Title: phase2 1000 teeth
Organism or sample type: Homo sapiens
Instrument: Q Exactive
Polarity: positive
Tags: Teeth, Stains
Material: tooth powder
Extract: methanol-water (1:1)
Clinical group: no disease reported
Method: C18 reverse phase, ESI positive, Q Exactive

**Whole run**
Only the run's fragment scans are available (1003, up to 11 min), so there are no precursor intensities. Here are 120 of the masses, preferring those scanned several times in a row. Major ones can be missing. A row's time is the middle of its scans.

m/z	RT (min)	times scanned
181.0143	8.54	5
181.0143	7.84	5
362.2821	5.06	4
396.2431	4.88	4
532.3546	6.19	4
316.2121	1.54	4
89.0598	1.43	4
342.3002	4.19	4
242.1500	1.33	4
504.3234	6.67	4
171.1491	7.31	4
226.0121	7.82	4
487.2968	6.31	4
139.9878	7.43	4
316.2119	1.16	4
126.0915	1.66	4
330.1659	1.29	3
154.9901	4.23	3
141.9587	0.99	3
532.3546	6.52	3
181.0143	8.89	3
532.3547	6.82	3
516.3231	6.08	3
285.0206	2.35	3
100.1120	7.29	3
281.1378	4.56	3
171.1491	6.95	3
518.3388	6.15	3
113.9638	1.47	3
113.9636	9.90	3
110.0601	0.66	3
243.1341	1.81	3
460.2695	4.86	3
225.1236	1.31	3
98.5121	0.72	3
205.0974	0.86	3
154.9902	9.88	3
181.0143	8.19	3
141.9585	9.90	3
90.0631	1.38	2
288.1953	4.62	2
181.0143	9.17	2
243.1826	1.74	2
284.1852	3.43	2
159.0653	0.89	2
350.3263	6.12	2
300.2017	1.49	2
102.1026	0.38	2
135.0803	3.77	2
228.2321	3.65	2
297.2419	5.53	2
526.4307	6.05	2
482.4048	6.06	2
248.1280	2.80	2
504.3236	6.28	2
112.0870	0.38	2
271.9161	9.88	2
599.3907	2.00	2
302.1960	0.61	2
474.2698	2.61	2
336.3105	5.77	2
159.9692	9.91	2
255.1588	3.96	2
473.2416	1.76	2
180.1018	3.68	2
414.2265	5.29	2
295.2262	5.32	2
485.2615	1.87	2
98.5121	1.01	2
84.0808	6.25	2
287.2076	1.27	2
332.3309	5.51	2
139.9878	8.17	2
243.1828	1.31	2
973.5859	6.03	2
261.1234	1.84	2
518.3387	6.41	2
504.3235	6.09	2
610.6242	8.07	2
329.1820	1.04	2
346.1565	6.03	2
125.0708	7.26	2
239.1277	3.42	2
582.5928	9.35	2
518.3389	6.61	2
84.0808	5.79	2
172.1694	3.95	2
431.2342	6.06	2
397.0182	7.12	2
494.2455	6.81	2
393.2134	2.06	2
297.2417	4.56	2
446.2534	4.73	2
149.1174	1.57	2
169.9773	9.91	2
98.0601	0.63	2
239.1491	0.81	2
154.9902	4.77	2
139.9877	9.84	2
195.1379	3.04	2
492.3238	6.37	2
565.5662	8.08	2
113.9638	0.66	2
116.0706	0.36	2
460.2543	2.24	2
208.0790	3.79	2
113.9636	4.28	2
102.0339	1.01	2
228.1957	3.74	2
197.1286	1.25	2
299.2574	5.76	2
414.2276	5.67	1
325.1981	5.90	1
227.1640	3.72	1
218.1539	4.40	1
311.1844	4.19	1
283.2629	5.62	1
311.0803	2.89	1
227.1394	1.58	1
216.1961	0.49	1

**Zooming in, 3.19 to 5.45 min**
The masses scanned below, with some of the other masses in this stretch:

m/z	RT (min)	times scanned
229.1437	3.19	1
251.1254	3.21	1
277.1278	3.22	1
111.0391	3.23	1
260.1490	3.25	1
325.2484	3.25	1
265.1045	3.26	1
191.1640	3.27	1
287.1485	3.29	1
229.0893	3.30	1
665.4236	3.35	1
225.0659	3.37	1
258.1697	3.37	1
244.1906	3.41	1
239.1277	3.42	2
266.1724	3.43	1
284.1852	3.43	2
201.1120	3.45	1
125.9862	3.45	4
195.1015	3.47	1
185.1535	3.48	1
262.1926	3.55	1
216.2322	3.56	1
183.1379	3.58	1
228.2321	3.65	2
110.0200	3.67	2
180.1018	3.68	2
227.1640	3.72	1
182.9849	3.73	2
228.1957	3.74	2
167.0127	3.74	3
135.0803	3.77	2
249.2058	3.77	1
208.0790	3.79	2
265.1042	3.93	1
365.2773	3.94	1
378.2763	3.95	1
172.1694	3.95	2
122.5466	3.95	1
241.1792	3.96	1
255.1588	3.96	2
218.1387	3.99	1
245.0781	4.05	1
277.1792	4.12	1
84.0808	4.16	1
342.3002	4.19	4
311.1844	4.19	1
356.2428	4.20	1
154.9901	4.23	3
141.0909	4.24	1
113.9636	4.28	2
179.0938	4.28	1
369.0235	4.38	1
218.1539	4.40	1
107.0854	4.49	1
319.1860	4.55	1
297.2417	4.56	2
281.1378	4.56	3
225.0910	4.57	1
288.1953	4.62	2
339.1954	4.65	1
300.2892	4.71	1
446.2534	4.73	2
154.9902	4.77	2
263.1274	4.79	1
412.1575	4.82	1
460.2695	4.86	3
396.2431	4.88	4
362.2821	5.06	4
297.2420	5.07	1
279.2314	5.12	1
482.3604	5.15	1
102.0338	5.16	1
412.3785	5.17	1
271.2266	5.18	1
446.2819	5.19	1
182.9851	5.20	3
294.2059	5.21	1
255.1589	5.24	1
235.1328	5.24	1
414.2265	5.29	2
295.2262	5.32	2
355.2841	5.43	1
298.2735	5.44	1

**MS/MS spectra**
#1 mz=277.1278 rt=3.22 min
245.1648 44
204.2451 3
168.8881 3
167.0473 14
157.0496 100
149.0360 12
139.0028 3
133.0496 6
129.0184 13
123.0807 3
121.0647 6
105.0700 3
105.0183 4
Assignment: [M+H]+ of C12H20O7, probably Triethyl citrate, CCOC(=O)CC(O)(CC(=O)OCC)C(=O)OCC. (p = 0.81). Class: Carboxylic acids and derivatives.
Ranked candidates for C12H20O7 [M+H]+:
- Triethyl citrate, CCOC(=O)CC(O)(CC(=O)OCC)C(=O)OCC 0.81
- diethyl 3-hydroxy-3-(2-methoxyacetyl)pentanedioate, CCOC(=O)CC(O)(CC(=O)OCC)C(=O)COC 0.04
- none of these 0.15
Assigned peaks:
- m/z 157.0496 C7H9O4+
- m/z 133.0496 C5H9O4+
- m/z 129.0184 C5H5O4+
- m/z 121.0647 C8H9O+
- m/z 105.0183 C3H5O4+

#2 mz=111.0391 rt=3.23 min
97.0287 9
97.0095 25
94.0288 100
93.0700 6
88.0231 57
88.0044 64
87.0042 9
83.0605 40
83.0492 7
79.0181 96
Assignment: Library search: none. Formula: undetermined.

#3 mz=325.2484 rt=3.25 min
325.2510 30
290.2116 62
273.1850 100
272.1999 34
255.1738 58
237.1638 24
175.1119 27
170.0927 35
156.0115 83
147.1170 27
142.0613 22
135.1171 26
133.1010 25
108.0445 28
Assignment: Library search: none. Formula: undetermined. Neutral losses: H2O + NH3 to 290.2116. Small ions: 147.1170 C11H15+, 135.1171 C10H15+, 133.1010 C10H13+, 108.0445 C6H6NO+.

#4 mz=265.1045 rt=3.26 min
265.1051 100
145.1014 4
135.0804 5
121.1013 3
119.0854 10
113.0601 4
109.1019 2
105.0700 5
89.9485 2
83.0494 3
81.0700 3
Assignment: Likely formula C12H18O5 ([M+Na]+, ion C12H18NaO5+). This scan alone may not settle the call. (p = 0.92).
Assigned peaks:
- m/z 265.1051 C12H18NaO5+ precursor
- m/z 145.1014 C11H13+
- m/z 135.0804 C9H11O+
- m/z 121.1013 C9H13+
- m/z 119.0854 C9H11+
- m/z 113.0601 C6H9O2+
- m/z 109.1019 C8H13+
- m/z 105.0700 C8H9+
- m/z 83.0494 C5H7O+
- m/z 81.0700 C6H9+

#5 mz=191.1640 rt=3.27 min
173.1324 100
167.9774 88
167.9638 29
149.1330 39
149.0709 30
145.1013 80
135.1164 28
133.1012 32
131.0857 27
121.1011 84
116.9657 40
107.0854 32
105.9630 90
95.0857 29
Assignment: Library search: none. Formula: undetermined.

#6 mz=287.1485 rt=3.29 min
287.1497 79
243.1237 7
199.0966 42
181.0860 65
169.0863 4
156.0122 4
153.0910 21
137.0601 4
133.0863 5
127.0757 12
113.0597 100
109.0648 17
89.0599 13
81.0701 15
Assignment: Ion formula probably C14H23O6+. This spectrum alone may not be enough to confirm it. (p = 0.54).
Ranked candidates for C14H22O6 [M+H]+:
- C=C(C)C(=O)OCCOCCOCCOC(=O)C(=C)C 0.31
- none of these 0.69
Assigned peaks:
- m/z 287.1497 C14H23O6+ precursor
- m/z 243.1237 C12H19O5+ (C2H4O lost)
- m/z 199.0966 C10H15O4+ (C4H8O2 lost)
- m/z 181.0860 C10H13O3+
- m/z 169.0863 C9H13O3+
- m/z 153.0910 C9H13O2+
- m/z 137.0601 C8H9O2+
- m/z 133.0863 C6H13O3+
- m/z 127.0757 C7H11O2+
- m/z 113.0597 C6H9O2+
- m/z 109.0648 C7H9O+
- m/z 89.0599 C4H9O2+
- m/z 81.0701 C6H9+

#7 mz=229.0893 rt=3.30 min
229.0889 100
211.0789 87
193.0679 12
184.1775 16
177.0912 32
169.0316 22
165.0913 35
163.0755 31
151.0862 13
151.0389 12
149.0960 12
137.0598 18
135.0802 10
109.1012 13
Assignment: Ion formula probably C11H17O3S+. (p = 0.80).
Assigned peaks:
- m/z 229.0889 C11H17O3S+ precursor
- m/z 211.0789 C11H15O2S+ (H2O lost)
- m/z 193.0679 C11H13OS+ (2 H2O lost)
- m/z 177.0912 C11H13O2+
- m/z 169.0316 C8H9O2S+ (C3H8O lost)
- m/z 165.0913 C10H13O2+ (CH4OS lost)
- m/z 163.0755 C10H11O2+
- m/z 151.0389 C8H7O3+
- m/z 149.0960 C10H13O+ (CH4O2S lost)
- m/z 137.0598 C8H9O2+ (C3H8OS lost)
- m/z 135.0802 C9H11O+ (C2H6O2S lost)
- m/z 109.1012 C8H13+

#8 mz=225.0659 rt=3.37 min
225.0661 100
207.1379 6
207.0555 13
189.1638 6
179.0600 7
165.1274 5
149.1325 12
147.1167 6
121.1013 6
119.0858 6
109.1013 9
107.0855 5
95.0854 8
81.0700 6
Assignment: Ion formula C13H9N2O2+; adduct and structure open. This scan alone may not settle the call.

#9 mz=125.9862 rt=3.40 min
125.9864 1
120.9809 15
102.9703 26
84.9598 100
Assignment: Likely calcium adduct ion: CaC3H4NO2+. (p = 0.65)

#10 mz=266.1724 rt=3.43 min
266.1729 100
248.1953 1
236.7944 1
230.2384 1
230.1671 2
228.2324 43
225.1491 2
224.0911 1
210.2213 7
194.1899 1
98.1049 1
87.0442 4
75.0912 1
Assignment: Ion formula C13H25NNaO3+; adduct and structure open. This ion alone may not settle the call.

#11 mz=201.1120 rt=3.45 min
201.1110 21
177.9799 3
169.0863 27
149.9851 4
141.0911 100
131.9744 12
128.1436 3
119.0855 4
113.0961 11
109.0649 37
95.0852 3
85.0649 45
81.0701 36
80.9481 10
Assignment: Likely formula C10H16O4 ([M+H]+, ion C10H17O4+). (p = 0.75).
Ranked candidates for C10H16O4 [M+H]+:
- dimethyl cyclohexanedicarboxylate, COC(=O)C1CCC(C(=O)OC)CC1 0.06
- dimethyl (E)-2,5-dimethylhex-2-enedioate, COC(=O)C(C)=CCC(C)C(=O)OC 0.05
- none of these 0.89
Assigned peaks:
- m/z 201.1110 C10H17O4+ precursor
- m/z 169.0863 C9H13O3+ (CH4O lost)
- m/z 141.0911 C8H13O2+ (C2H4O2 lost)
- m/z 113.0961 C7H13O+ (C3H4O3 lost)
- m/z 109.0649 C7H9O+ (C3H8O3 lost)
- m/z 85.0649 C5H9O+
- m/z 81.0701 C6H9+

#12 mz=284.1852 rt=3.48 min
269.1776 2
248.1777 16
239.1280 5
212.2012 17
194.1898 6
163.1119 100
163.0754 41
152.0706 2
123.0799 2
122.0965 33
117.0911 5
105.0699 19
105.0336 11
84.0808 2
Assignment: Ion formula probably C15H26NO4+. (p = 0.73).
Assigned peaks:
- m/z 239.1280 C13H19O4+ (C2H7N lost)
- m/z 212.2012 C13H26NO+ (C2O3 lost)
- m/z 194.1898 C13H24N+ (C2H2O4 lost)
- m/z 163.1119 C11H15O+
- m/z 117.0911 C6H13O2+
- m/z 105.0699 C8H9+
- m/z 105.0336 C7H5O+

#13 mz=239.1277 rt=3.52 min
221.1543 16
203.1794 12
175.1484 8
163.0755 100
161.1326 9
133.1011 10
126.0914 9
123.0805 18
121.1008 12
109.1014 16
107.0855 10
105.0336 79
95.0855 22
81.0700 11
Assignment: Likely formula C13H18O4 ([M+H]+, ion C13H19O4+). (p = 0.88). Class: Benzene and substituted derivatives.
Assigned peaks:
- m/z 163.0755 C10H11O2+ (C3H8O2 lost)
- m/z 161.1326 C12H17+ (CH2O4 lost)
- m/z 133.1011 C10H13+
- m/z 123.0805 C8H11O+
- m/z 121.1008 C9H13+
- m/z 109.1014 C8H13+
- m/z 107.0855 C8H11+
- m/z 105.0336 C7H5O+
- m/z 95.0855 C7H11+
- m/z 81.0700 C6H9+

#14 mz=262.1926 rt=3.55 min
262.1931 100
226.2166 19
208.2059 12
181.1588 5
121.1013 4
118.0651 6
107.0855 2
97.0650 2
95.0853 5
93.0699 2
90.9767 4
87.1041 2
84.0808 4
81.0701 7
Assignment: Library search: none. Formula: undetermined. Neutral losses: HCl to 226.2166. Small ions: 121.1013 C9H13+, 118.0651 C8H8N+, 107.0855 C8H11+, 97.0650 C6H9O+, 95.0853 C7H11+, 93.0699 C7H9+, 84.0808 C5H10N+, 81.0701 C6H9+. Often a marker: 84.0808 (lysine or pipecolate immonium); isomers are possible.

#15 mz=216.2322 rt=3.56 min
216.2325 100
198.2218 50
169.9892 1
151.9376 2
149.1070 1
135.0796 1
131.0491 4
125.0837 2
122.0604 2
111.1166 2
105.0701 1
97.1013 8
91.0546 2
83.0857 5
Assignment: A weak lead: SPB 13:0;O, C13H29NO, [M+H]+. (p = 0.58).
Assigned peaks:
- m/z 216.2325 C13H30NO+ precursor
- m/z 198.2218 C13H28N+ (H2O lost)
- m/z 97.1013 C7H13+
- m/z 83.0857 C6H11+

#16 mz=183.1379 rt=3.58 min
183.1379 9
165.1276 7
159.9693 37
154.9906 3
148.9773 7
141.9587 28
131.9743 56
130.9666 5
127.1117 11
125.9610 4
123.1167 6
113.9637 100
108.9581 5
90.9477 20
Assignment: Likely formula C11H18O2 ([M+H]+, ion C11H19O2+). Much of the strong signal is not assigned to this ion.

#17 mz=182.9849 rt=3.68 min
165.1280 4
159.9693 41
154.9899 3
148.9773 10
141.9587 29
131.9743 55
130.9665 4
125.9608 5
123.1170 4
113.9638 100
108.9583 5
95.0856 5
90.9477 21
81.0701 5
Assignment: Reads as inorganic or metal-containing ion. (p = 0.80)

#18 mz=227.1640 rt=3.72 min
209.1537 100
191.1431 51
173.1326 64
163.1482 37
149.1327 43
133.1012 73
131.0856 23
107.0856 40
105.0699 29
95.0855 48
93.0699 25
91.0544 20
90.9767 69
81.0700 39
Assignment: Likely formula C13H22O3 ([M+H]+, ion C13H23O3+). (p = 0.88).
Ranked candidates for C13H22O3 [M+H]+:
- tridecane-2,7,12-trione, CC(=O)CCCCC(=O)CCCCC(C)=O 0.21
- none of these 0.79
Assigned peaks:
- m/z 209.1537 C13H21O2+ (H2O lost)
- m/z 191.1431 C13H19O+ (2 H2O lost)
- m/z 173.1326 C13H17+ (3 H2O lost)
- m/z 163.1482 C12H19+ (CH2O2 + H2O lost)
- m/z 149.1327 C11H17+ (C2H6O3 lost)
- m/z 133.1012 C10H13+
- m/z 131.0856 C10H11+
- m/z 107.0856 C8H11+
- m/z 105.0699 C8H9+
- m/z 95.0855 C7H11+
- m/z 93.0699 C7H9+
- m/z 91.0544 C7H7+
- m/z 81.0700 C6H9+

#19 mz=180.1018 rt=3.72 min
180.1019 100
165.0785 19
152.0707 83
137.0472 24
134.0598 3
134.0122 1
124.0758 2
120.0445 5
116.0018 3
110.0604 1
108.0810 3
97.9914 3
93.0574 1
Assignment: Tentatively ethyl 4-(methylamino)benzoate, CCOC(=O)c1ccc(NC)cc1 (C10H13NO2, [M+H]+). (p = 0.54). Class: Benzene and substituted derivatives.
Ranked candidates for C10H13NO2 [M+H]+:
- ethyl 4-(methylamino)benzoate, CCOC(=O)c1ccc(NC)cc1 0.54
- none of these 0.46
Assigned peaks:
- m/z 180.1019 C10H14NO2+ precursor
- m/z 165.0785 C9H11NO2+•
- m/z 152.0707 C8H10NO2+ (C2H4 lost)
- m/z 137.0472 C7H7NO2+•
- m/z 120.0445 C7H6NO+ (C3H8O lost)

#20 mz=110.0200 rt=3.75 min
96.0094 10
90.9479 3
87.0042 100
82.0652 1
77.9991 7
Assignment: Reads as inorganic or metal-containing ion. (p = 0.92)

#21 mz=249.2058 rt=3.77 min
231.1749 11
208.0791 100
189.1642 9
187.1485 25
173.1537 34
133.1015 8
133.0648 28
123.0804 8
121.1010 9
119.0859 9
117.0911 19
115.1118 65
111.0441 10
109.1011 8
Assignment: Likely formula C13H28O4 ([M+H]+, ion C13H29O4+).

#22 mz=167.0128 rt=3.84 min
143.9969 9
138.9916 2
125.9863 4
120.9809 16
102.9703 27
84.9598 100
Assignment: Reads as inorganic or metal-containing ion. (p = 0.80)

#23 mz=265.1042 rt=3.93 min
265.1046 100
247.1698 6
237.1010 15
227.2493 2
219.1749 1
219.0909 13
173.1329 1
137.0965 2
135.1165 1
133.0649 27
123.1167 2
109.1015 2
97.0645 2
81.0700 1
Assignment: Ion formula C12H18NaO5+; adduct and structure open. This ion alone may not settle the call.

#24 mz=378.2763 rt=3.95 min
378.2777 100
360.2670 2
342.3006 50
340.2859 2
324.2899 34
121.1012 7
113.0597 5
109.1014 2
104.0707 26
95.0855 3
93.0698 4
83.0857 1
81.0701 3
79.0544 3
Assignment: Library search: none. Formula: undetermined. Neutral losses: HCl to 342.3006. Small ions: 121.1012 C9H13+, 104.0707 C4H10NO2+, 95.0855 C7H11+, 93.0698 C7H9+, 81.0701 C6H9+, 79.0544 C6H7+.

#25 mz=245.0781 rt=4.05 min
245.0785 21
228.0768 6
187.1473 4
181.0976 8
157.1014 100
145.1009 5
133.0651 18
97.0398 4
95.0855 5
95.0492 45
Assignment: Tentatively Diethyl phthalate, CCOC(=O)c1ccccc1C(=O)OCC or a related isomer (C12H14O4, [M+Na]+). This ion alone may not settle the call. (p = 0.57).
Assigned peaks:
- m/z 245.0785 C12H14NaO4+ precursor
- m/z 133.0651 C9H9O+
- m/z 95.0855 C7H11+
- m/z 95.0492 C6H7O+

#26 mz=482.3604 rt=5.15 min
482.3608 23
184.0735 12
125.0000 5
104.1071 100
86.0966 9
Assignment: Likely the lipid LPC O-16:0 (C24H52NO6P, [M+H]+). (p = 0.84).
Assigned peaks:
- m/z 482.3608 C24H53NO6P+ precursor
- m/z 184.0735 C5H15NO4P+
- m/z 125.0000 C2H6O4P+
- m/z 104.1071 C5H14NO+
- m/z 86.0966 C5H12N+

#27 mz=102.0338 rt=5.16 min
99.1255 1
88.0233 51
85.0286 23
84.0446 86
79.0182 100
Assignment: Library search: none. Formula: undetermined.

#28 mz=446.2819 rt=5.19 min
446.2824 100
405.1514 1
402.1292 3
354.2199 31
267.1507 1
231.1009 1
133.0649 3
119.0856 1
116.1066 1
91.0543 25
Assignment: Tentatively Strepthonium A, CC(C)(C)CC(C)(C)c1ccc(OCCOCC[N+](C)(C)Cc2ccccc2)c(Cl)c1 (C27H41ClNO2, [M]+). (p = 0.64). Class: Benzene and substituted derivatives.
Ranked candidates for C27H41ClNO2 [M]+:
- Strepthonium A, CC(C)(C)CC(C)(C)c1ccc(OCCOCC[N+](C)(C)Cc2ccccc2)c(Cl)c1 0.64
- none of these 0.36
Assigned peaks:
- m/z 446.2824 C27H41ClNO2+ precursor
- m/z 354.2199 C20H33ClNO2+ (C7H8 lost)
- m/z 133.0649 C9H9O+
- m/z 119.0856 C9H11+
- m/z 91.0543 C7H7+

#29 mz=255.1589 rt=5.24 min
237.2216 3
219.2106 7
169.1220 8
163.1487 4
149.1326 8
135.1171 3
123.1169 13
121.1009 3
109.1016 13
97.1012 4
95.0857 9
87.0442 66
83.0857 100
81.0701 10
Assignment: Likely formula C14H22O4 ([M+H]+, ion C14H23O4+). (p = 0.86).
Ranked candidates for C14H22O4 [M+H]+:
- 6-(2-methylprop-2-enoyloxy)hexyl 2-methylprop-2-enoate, C=C(C)C(=O)OCCCCCCOC(=O)C(=C)C 0.47
- 6-but-2-enoyloxyhexyl but-2-enoate, CC=CC(=O)OCCCCCCOC(=O)C=CC 0.13
- C=C(C)C(=O)OCCC(C)CCOC(=O)C(=C)C 0.04
- none of these 0.36
Assigned peaks:
- m/z 169.1220 C10H17O2+ (C4H6O2 lost)
- m/z 163.1487 C12H19+ (C2H4O4 lost)
- m/z 149.1326 C11H17+
- m/z 123.1169 C9H15+
- m/z 109.1016 C8H13+
- m/z 97.1012 C7H13+
- m/z 95.0857 C7H11+
- m/z 87.0442 C4H7O2+
- m/z 83.0857 C6H11+
- m/z 81.0701 C6H9+

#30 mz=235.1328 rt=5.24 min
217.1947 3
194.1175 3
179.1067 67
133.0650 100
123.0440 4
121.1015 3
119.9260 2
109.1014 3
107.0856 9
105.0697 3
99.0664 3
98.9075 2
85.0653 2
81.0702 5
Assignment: Likely formula C14H18O3 ([M+H]+, ion C14H19O3+). (p = 0.82).
Assigned peaks:
- m/z 179.1067 C11H15O2+ (C3H4O lost)
- m/z 133.0650 C9H9O+
- m/z 123.0440 C7H7O2+
- m/z 107.0856 C8H11+
- m/z 81.0702 C6H9+

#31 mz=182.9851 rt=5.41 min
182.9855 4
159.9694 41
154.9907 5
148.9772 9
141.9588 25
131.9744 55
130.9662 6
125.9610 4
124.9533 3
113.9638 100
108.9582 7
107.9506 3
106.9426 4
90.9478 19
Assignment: Reads as inorganic or metal-containing ion. (p = 0.80)

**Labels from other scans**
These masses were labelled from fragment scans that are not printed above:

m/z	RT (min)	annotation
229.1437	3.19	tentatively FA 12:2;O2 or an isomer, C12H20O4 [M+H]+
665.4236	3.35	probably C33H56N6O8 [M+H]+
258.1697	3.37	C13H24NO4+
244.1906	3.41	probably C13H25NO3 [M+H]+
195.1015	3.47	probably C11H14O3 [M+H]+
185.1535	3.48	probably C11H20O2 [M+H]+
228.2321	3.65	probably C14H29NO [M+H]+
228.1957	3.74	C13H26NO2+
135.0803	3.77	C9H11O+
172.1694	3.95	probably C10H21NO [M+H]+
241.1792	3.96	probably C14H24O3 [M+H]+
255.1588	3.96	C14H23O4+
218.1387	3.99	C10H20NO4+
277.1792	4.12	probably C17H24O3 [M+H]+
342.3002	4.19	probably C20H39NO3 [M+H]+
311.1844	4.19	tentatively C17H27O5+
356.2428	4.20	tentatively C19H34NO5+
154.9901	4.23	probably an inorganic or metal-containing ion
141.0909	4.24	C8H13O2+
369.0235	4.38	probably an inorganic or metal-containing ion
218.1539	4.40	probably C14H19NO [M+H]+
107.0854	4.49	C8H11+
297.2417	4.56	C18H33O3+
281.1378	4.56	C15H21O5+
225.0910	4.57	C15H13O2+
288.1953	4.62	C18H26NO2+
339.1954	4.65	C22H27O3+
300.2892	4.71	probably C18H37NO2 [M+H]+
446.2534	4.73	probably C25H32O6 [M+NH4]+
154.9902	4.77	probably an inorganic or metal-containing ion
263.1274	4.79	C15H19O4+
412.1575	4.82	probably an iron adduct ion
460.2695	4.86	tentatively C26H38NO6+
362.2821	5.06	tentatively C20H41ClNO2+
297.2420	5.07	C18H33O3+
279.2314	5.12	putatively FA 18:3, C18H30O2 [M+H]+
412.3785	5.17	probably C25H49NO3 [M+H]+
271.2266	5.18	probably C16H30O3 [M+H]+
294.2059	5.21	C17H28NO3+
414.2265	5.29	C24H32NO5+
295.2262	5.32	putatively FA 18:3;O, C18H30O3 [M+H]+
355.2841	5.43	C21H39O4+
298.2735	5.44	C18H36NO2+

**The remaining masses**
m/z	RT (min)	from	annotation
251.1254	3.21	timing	probably [M+Na]+ of the molecule that gives 229.1437 (tentatively FA 12:2;O2 or an isomer)
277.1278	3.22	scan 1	likely Triethyl citrate, C12H20O7 [M+H]+, usually a lab contaminant
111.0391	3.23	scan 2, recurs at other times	unknown (perhaps background, or a peak's tail)
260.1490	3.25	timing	probably [M+NH4]+ of the molecule that gives 265.1045 (C12H18O5)
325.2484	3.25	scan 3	unknown
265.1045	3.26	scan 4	probably C12H18O5 [M+Na]+
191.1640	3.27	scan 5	unknown
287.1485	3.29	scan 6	tentatively C14H23O6+
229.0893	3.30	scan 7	tentatively C11H17O3S+
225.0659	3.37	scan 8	probably C13H9N2O2+
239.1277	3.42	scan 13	probably C13H18O4 [M+H]+
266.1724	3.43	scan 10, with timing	probably [M+Na]+ of the molecule that gives 244.1906 (C13H25NO3)
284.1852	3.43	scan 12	tentatively C15H26NO4+
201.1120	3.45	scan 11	probably C10H16O4 [M+H]+
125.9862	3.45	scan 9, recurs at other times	probably a calcium adduct ion (perhaps background, or a peak's tail)
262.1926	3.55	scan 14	unknown
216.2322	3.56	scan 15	tentatively SPB 13:0;O, C13H29NO [M+H]+
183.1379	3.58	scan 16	probably C11H18O2 [M+H]+ (the spectrum may be mixed)
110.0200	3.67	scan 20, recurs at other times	probably an inorganic or metal-containing ion (perhaps background, or a peak's tail)
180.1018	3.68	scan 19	tentatively ethyl 4-(methylamino)benzoate, C10H13NO2 [M+H]+
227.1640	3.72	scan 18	probably C13H22O3 [M+H]+
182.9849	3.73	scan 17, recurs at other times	probably an inorganic or metal-containing ion (perhaps background, or a peak's tail)
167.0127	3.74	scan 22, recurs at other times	probably an inorganic or metal-containing ion (perhaps background, or a peak's tail)
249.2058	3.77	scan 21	probably C13H28O4 [M+H]+
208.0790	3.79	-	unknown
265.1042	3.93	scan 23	probably C12H18NaO5+
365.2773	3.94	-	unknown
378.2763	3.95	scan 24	unknown
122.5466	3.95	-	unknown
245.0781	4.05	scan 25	tentatively Diethyl phthalate or an isomer, C12H14O4 [M+Na]+, usually a lab contaminant
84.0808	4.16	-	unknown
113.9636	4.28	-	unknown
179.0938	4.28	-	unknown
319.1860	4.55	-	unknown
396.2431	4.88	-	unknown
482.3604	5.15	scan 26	likely LPC O-16:0, C24H52NO6P [M+H]+
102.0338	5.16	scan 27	unknown
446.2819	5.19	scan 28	tentatively Strepthonium A, C27H41ClNO2 [M]+
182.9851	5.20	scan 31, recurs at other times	probably an inorganic or metal-containing ion (perhaps background, or a peak's tail)
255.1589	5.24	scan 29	probably C14H22O4 [M+H]+
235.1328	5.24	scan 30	probably C14H18O3 [M+H]+

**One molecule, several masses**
- At 3.19 min, 2 masses probably come from one molecule, tentatively FA 12:2;O2 or an isomer (C12H20O4): 229.1437 [M+H]+ and 251.1254 [M+Na]+.
- At 3.26 min, 2 masses probably come from one molecule, C12H18O5: 265.1045 [M+Na]+ and 260.1490 [M+NH4]+.
- At 3.41 min, 2 masses probably come from one molecule, C13H25NO3: 244.1906 [M+H]+ and 266.1724 [M+Na]+.